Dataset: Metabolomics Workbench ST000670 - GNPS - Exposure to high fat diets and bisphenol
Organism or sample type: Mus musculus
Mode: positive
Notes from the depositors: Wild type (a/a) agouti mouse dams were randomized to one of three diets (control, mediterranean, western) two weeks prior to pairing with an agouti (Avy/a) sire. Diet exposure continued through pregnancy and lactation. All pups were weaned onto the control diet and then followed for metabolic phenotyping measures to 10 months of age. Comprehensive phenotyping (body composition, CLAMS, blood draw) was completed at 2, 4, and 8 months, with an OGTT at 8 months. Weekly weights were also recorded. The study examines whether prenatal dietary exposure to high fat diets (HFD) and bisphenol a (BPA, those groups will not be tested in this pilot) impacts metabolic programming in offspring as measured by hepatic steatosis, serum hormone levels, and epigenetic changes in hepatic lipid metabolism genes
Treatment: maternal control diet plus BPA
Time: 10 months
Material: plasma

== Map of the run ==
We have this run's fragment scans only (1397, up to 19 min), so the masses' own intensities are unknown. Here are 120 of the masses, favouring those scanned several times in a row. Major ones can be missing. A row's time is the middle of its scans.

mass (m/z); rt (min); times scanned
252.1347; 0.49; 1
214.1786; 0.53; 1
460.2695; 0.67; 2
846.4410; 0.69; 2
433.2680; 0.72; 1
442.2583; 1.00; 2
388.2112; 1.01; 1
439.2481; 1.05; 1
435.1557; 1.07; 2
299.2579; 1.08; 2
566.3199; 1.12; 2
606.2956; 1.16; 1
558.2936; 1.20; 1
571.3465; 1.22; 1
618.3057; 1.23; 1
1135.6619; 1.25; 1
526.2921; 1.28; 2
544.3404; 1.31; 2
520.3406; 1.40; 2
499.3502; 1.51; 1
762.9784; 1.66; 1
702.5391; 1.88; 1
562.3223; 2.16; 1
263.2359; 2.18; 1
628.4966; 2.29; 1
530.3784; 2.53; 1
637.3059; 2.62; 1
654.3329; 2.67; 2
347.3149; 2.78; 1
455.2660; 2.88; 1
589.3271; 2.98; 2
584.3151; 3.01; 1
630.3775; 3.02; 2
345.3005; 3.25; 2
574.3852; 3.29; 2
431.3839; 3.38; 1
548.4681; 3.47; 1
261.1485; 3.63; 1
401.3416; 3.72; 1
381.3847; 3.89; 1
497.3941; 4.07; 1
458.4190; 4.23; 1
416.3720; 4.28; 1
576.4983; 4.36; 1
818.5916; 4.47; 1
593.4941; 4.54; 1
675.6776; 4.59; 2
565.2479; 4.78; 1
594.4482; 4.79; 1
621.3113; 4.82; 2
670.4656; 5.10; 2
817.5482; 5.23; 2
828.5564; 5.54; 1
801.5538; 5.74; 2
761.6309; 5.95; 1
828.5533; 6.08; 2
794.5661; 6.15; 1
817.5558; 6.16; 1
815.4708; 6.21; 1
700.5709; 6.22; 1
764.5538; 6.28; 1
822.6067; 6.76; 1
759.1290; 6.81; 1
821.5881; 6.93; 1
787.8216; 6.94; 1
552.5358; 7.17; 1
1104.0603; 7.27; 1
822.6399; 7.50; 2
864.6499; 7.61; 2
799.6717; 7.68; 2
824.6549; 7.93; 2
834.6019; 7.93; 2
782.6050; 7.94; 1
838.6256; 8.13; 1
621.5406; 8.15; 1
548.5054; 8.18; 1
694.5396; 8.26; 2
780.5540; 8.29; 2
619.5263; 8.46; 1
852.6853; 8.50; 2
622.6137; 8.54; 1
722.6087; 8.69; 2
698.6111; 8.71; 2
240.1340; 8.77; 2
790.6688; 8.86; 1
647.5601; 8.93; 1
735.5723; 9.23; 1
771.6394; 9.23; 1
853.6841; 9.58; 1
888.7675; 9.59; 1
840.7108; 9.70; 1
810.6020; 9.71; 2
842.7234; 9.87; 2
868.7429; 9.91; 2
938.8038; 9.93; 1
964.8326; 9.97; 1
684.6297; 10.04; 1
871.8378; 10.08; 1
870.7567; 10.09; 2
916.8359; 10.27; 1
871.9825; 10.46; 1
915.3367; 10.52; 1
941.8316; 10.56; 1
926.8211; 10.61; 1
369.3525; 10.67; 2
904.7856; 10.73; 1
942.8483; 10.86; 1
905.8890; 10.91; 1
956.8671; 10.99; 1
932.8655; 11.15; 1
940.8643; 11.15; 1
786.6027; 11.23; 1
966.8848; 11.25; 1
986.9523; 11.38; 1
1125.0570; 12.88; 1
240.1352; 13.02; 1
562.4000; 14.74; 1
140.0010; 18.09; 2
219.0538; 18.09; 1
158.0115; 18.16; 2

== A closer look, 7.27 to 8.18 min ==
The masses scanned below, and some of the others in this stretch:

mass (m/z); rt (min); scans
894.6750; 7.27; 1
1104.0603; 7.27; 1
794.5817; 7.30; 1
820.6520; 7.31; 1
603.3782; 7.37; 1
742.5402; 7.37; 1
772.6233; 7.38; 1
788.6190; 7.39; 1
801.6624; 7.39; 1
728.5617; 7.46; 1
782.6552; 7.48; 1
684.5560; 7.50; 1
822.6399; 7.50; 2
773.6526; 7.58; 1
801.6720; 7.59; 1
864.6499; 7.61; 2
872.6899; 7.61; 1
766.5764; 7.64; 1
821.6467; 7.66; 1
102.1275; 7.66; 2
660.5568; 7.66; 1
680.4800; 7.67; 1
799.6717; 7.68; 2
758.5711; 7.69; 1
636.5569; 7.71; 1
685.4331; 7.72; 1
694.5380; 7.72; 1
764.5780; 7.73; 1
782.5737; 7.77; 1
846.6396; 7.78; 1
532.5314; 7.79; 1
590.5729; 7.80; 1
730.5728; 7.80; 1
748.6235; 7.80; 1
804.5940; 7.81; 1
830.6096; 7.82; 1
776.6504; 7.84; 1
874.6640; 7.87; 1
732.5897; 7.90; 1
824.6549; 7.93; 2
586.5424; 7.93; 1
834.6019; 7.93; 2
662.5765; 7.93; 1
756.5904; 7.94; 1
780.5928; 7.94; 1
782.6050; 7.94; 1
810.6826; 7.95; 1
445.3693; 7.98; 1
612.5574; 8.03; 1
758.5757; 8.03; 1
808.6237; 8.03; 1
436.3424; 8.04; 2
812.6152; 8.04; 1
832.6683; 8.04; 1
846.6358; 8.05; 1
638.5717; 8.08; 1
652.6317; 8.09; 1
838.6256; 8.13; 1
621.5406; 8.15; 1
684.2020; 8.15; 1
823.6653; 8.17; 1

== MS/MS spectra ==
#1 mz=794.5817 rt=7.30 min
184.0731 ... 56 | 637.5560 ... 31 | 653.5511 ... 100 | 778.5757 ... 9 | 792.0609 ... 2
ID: Ion formula probably C44H86KNO6P+. This ion alone may not settle the call.

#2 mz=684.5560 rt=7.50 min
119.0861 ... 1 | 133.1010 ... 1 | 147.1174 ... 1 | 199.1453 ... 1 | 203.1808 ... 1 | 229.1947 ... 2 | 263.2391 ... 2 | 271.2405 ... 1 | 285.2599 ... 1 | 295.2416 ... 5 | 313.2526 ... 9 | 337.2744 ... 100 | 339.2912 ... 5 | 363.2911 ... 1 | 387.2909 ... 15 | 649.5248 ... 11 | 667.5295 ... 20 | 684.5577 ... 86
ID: [M+NH4]+ of DG 18:2_22:5, C43H70O5 (rule-based lipid annotation).

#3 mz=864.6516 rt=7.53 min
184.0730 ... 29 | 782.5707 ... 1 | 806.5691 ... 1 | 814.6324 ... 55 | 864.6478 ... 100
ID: Likely the lipid PC 42:5 (C50H90NO8P, [M+H]+). Confidence 0.74.

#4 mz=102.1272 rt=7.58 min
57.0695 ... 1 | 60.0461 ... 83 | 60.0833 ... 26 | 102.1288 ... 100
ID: Ion formula probably C6H16N+.

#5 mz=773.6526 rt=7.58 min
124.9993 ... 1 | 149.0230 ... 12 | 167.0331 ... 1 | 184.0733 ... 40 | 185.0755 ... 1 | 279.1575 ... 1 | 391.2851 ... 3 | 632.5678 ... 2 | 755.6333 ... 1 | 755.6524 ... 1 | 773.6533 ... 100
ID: [M+H]+ of SM 39:1;O2, C44H89N2O6P (rule-based lipid annotation).

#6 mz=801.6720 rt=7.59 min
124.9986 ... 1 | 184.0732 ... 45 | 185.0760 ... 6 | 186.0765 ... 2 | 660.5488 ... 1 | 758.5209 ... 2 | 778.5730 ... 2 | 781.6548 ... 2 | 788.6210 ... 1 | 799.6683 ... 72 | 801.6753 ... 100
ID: Tentatively the lipid SM 41:2;O2 (C46H91N2O6P, [M+H]+). The selected precursor is its M+2 isotope peak. Confidence 0.63.

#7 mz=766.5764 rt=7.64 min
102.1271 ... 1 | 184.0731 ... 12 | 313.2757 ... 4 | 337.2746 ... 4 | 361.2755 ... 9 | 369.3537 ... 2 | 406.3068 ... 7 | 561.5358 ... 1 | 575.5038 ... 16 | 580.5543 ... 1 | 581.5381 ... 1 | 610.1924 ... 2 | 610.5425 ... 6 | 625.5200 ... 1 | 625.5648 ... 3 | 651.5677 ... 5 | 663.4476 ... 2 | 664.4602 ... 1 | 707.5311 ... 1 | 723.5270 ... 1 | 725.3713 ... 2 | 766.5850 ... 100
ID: Formula only (level 4): ion C44H81NO7P+; adduct uncertain.

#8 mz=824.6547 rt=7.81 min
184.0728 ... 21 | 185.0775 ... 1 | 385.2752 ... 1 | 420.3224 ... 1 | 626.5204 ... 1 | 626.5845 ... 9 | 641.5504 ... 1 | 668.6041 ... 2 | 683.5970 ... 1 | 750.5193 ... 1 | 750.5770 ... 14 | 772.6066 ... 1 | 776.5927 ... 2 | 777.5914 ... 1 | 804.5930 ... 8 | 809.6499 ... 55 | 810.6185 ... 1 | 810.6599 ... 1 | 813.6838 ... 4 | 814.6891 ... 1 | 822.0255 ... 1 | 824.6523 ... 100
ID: Ion formula probably C48H91NO7P+. This scan alone may not settle the call.

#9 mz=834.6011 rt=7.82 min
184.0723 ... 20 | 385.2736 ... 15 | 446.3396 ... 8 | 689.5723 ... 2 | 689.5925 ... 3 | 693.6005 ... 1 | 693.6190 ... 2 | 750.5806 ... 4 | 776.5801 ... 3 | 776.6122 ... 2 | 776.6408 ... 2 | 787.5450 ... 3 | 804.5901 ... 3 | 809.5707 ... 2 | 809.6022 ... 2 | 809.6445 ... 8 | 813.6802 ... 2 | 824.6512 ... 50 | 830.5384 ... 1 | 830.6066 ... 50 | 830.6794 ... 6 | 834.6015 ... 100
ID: Ion formula probably C48H85NO8P+.

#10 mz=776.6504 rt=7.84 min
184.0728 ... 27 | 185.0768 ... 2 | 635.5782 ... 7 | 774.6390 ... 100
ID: Ion formula probably C44H91NO7P+.

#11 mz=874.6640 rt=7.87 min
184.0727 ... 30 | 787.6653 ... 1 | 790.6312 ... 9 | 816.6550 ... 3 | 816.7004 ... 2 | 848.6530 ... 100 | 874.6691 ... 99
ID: Likely formula C52H92NO7P ([M+H]+, ion C52H93NO7P+). This scan alone may not settle the call. Confidence 0.71.

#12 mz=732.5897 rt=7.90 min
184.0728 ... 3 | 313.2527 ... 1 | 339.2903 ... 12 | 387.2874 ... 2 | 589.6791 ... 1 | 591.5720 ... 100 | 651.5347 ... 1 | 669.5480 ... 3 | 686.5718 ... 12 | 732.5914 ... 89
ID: Losses from the precursor: C2H8NO4P to 591.5720. Ion formula probably C41H83NO7P+. This scan alone may not settle the call. Confidence 0.79.

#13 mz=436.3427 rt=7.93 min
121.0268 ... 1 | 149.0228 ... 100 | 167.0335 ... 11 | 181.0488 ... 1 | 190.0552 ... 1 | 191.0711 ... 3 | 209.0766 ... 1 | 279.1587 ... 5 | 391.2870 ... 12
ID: Likely formula C26H42O4 ([M+NH4]+, ion C26H46NO4+). Confidence 0.88. Likely class: Benzene and substituted derivatives. This scan alone may not settle the call.

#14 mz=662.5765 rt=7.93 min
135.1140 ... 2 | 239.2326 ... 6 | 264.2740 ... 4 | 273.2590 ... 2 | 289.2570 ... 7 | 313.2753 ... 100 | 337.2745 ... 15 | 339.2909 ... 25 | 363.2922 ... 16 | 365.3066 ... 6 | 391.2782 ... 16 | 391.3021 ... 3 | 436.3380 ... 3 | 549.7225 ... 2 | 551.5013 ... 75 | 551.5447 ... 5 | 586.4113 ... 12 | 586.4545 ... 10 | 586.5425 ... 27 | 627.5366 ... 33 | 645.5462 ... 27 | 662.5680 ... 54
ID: Losses from the precursor: NH3 to 645.5462, H2O + NH3 to 627.5366. Ion formula probably C41H76NO5+. This scan alone may not settle the call. Confidence 0.78.

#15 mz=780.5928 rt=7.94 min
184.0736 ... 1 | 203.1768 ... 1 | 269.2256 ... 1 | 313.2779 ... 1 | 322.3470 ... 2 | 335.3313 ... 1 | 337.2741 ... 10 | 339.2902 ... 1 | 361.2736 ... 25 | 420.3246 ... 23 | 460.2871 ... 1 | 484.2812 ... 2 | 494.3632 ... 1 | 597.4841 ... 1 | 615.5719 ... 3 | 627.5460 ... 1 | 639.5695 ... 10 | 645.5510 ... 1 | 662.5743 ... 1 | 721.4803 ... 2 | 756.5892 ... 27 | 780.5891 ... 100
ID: Losses from the precursor: C2H8NO4P to 639.5695. The ion is C45H83NO7P+. Confidence 0.99. Likely class: Glycerophospholipids.

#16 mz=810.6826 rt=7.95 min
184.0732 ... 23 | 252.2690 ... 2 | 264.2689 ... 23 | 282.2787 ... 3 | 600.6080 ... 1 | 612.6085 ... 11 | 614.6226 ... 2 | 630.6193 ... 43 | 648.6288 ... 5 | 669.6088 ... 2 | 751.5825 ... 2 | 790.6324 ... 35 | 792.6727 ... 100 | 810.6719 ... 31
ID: Losses from the precursor: H2O to 792.6727, C6H12O6 to 630.6193. Tentatively the lipid HexCer 42:2;O2 (C48H91NO8, [M+H]+). Confidence 0.54.

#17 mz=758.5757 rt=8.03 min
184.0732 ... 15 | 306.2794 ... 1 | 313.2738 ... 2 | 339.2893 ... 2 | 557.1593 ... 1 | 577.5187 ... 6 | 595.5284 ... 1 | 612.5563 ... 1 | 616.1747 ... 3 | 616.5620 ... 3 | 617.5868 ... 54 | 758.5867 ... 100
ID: Tentative formulas, best first: C42H80NO10+, score 0.17; C42H81NO8P+, score 0.11. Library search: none.

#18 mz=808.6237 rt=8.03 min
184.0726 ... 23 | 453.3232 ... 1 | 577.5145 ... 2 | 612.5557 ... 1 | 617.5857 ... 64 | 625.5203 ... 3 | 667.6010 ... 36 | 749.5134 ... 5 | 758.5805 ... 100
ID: Losses from the precursor: C2H8NO4P to 667.6010. Ion formula probably C47H87NO7P+. Confidence 0.84. Likely class: Glycerophospholipids. This scan alone may not settle the call.

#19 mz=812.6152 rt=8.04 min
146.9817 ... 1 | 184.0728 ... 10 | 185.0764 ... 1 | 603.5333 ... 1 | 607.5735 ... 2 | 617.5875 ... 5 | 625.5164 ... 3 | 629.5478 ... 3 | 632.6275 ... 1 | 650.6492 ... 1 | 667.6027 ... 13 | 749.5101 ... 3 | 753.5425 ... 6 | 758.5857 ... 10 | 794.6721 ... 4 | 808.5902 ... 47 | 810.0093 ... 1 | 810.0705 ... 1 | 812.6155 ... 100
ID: Losses from the precursor: 3 H2O to 758.5857, C3H9N to 753.5425. Ion formula probably C44H88NNaO8P+.

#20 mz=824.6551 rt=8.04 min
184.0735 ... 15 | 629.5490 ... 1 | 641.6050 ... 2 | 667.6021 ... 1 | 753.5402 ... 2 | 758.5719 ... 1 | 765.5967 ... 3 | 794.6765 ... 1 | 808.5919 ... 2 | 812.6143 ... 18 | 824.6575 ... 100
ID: ether phosphatidylcholine; PC O-40:4; C48H90NO7P; [M+H]+.

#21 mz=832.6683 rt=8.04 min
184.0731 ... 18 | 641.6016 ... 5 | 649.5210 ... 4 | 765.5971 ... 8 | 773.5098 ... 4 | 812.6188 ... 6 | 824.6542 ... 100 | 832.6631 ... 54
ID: The ion is C48H91NNaO8+. This ion alone may not settle the call. Much of the strong signal is not assigned to this ion.

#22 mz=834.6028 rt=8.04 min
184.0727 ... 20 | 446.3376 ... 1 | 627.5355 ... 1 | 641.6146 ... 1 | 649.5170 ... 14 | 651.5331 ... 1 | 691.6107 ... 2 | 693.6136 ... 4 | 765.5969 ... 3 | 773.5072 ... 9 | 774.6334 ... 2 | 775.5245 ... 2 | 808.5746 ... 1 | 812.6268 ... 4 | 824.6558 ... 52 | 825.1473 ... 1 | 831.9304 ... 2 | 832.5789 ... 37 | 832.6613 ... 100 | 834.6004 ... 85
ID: Ion formula probably C48H85NO8P+.

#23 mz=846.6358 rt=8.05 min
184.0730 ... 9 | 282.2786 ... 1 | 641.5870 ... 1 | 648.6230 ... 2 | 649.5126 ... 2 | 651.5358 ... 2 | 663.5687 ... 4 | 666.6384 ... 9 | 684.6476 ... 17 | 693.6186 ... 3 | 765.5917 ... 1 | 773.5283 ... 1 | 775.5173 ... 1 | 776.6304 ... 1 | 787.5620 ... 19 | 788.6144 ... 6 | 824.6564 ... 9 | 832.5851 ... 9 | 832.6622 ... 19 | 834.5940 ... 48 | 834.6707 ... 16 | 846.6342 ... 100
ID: Losses from the precursor: C3H9N to 787.5620. Ion formula probably C48H90NNaO7P+. This scan alone may not settle the call.

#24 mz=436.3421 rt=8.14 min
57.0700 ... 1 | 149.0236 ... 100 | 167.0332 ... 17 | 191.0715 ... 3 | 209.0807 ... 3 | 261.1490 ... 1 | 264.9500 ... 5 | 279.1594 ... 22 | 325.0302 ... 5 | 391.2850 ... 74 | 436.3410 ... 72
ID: Likely formula C26H42O4 ([M+NH4]+, ion C26H46NO4+). Confidence 0.94.

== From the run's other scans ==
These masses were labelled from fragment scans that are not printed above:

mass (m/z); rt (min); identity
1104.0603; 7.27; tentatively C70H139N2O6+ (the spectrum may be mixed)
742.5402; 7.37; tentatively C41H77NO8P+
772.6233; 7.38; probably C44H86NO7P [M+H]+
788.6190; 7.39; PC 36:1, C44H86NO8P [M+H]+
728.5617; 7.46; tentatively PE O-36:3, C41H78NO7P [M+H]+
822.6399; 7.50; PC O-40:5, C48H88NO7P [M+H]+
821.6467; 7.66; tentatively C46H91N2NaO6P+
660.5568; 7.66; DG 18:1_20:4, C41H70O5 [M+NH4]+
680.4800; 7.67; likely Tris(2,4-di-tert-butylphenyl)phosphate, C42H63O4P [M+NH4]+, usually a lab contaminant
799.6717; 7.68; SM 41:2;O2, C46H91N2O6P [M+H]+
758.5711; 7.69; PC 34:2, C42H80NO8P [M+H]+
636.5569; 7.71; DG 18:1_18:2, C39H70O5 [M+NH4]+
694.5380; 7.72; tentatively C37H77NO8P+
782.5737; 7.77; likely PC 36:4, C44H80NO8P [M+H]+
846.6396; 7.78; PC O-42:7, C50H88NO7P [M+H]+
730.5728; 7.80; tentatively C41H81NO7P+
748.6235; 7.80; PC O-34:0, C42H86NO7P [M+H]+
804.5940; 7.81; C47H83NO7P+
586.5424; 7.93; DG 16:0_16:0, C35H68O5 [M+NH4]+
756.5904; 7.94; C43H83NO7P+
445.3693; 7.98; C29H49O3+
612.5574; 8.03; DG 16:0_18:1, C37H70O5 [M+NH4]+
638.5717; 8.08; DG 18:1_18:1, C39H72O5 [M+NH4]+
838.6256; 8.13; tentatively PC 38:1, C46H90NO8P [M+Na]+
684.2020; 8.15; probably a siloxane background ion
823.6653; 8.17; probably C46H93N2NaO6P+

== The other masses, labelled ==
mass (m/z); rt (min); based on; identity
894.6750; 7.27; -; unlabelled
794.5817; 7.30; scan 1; tentatively C44H86KNO6P+
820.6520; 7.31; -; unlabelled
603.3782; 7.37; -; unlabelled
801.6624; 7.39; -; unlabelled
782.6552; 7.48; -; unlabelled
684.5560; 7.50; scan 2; DG 18:2_22:5, C43H70O5 [M+NH4]+
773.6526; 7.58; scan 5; SM 39:1;O2, C44H89N2O6P [M+H]+
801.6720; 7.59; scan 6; perhaps an isotope peak of C46H92N2O6P+
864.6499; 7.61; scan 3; likely PC 42:5, C50H90NO8P [M+H]+
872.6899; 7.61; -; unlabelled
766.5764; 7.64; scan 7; C44H81NO7P+
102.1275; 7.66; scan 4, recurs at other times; tentatively C6H16N+ (perhaps background, or a peak's tail)
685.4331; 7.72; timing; probably [M+Na]+ of the molecule that gives 680.4800 (likely Tris(2,4-di-tert-butylphenyl)phosphate), usually a lab contaminant
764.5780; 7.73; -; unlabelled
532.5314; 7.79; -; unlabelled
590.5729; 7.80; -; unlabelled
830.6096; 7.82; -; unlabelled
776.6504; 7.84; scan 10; tentatively C44H91NO7P+
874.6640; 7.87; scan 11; probably C52H92NO7P [M+H]+
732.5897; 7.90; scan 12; tentatively C41H83NO7P+
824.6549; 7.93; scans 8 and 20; PC O-40:4, C48H90NO7P [M+H]+
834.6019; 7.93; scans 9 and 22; tentatively C48H85NO8P+
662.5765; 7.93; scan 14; tentatively C41H76NO5+
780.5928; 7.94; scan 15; C45H83NO7P+
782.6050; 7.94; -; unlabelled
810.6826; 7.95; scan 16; tentatively HexCer 42:2;O2, C48H91NO8 [M+H]+
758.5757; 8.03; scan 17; unlabelled
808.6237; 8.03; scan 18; tentatively C47H87NO7P+
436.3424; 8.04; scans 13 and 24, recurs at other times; probably C26H42O4 [M+NH4]+ (perhaps background, or a peak's tail)
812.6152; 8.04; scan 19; tentatively C44H88NNaO8P+
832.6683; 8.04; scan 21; probably C48H91NNaO8+ (the spectrum may be mixed)
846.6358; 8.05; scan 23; tentatively C48H90NNaO7P+
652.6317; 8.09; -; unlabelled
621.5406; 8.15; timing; probably [M+H]+ of the molecule that gives 638.5717 (DG 18:1_18:1)

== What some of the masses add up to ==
- At 7.67 min, 2 masses probably come from one molecule, likely Tris(2,4-di-tert-butylphenyl)phosphate (C42H63O4P), usually a lab contaminant: 680.4800 [M+NH4]+ and 685.4331 [M+Na]+.
- At 8.08 min, 2 masses probably come from one molecule, DG 18:1_18:1 (C39H72O5): 638.5717 [M+NH4]+ and 621.5406 [M+H]+.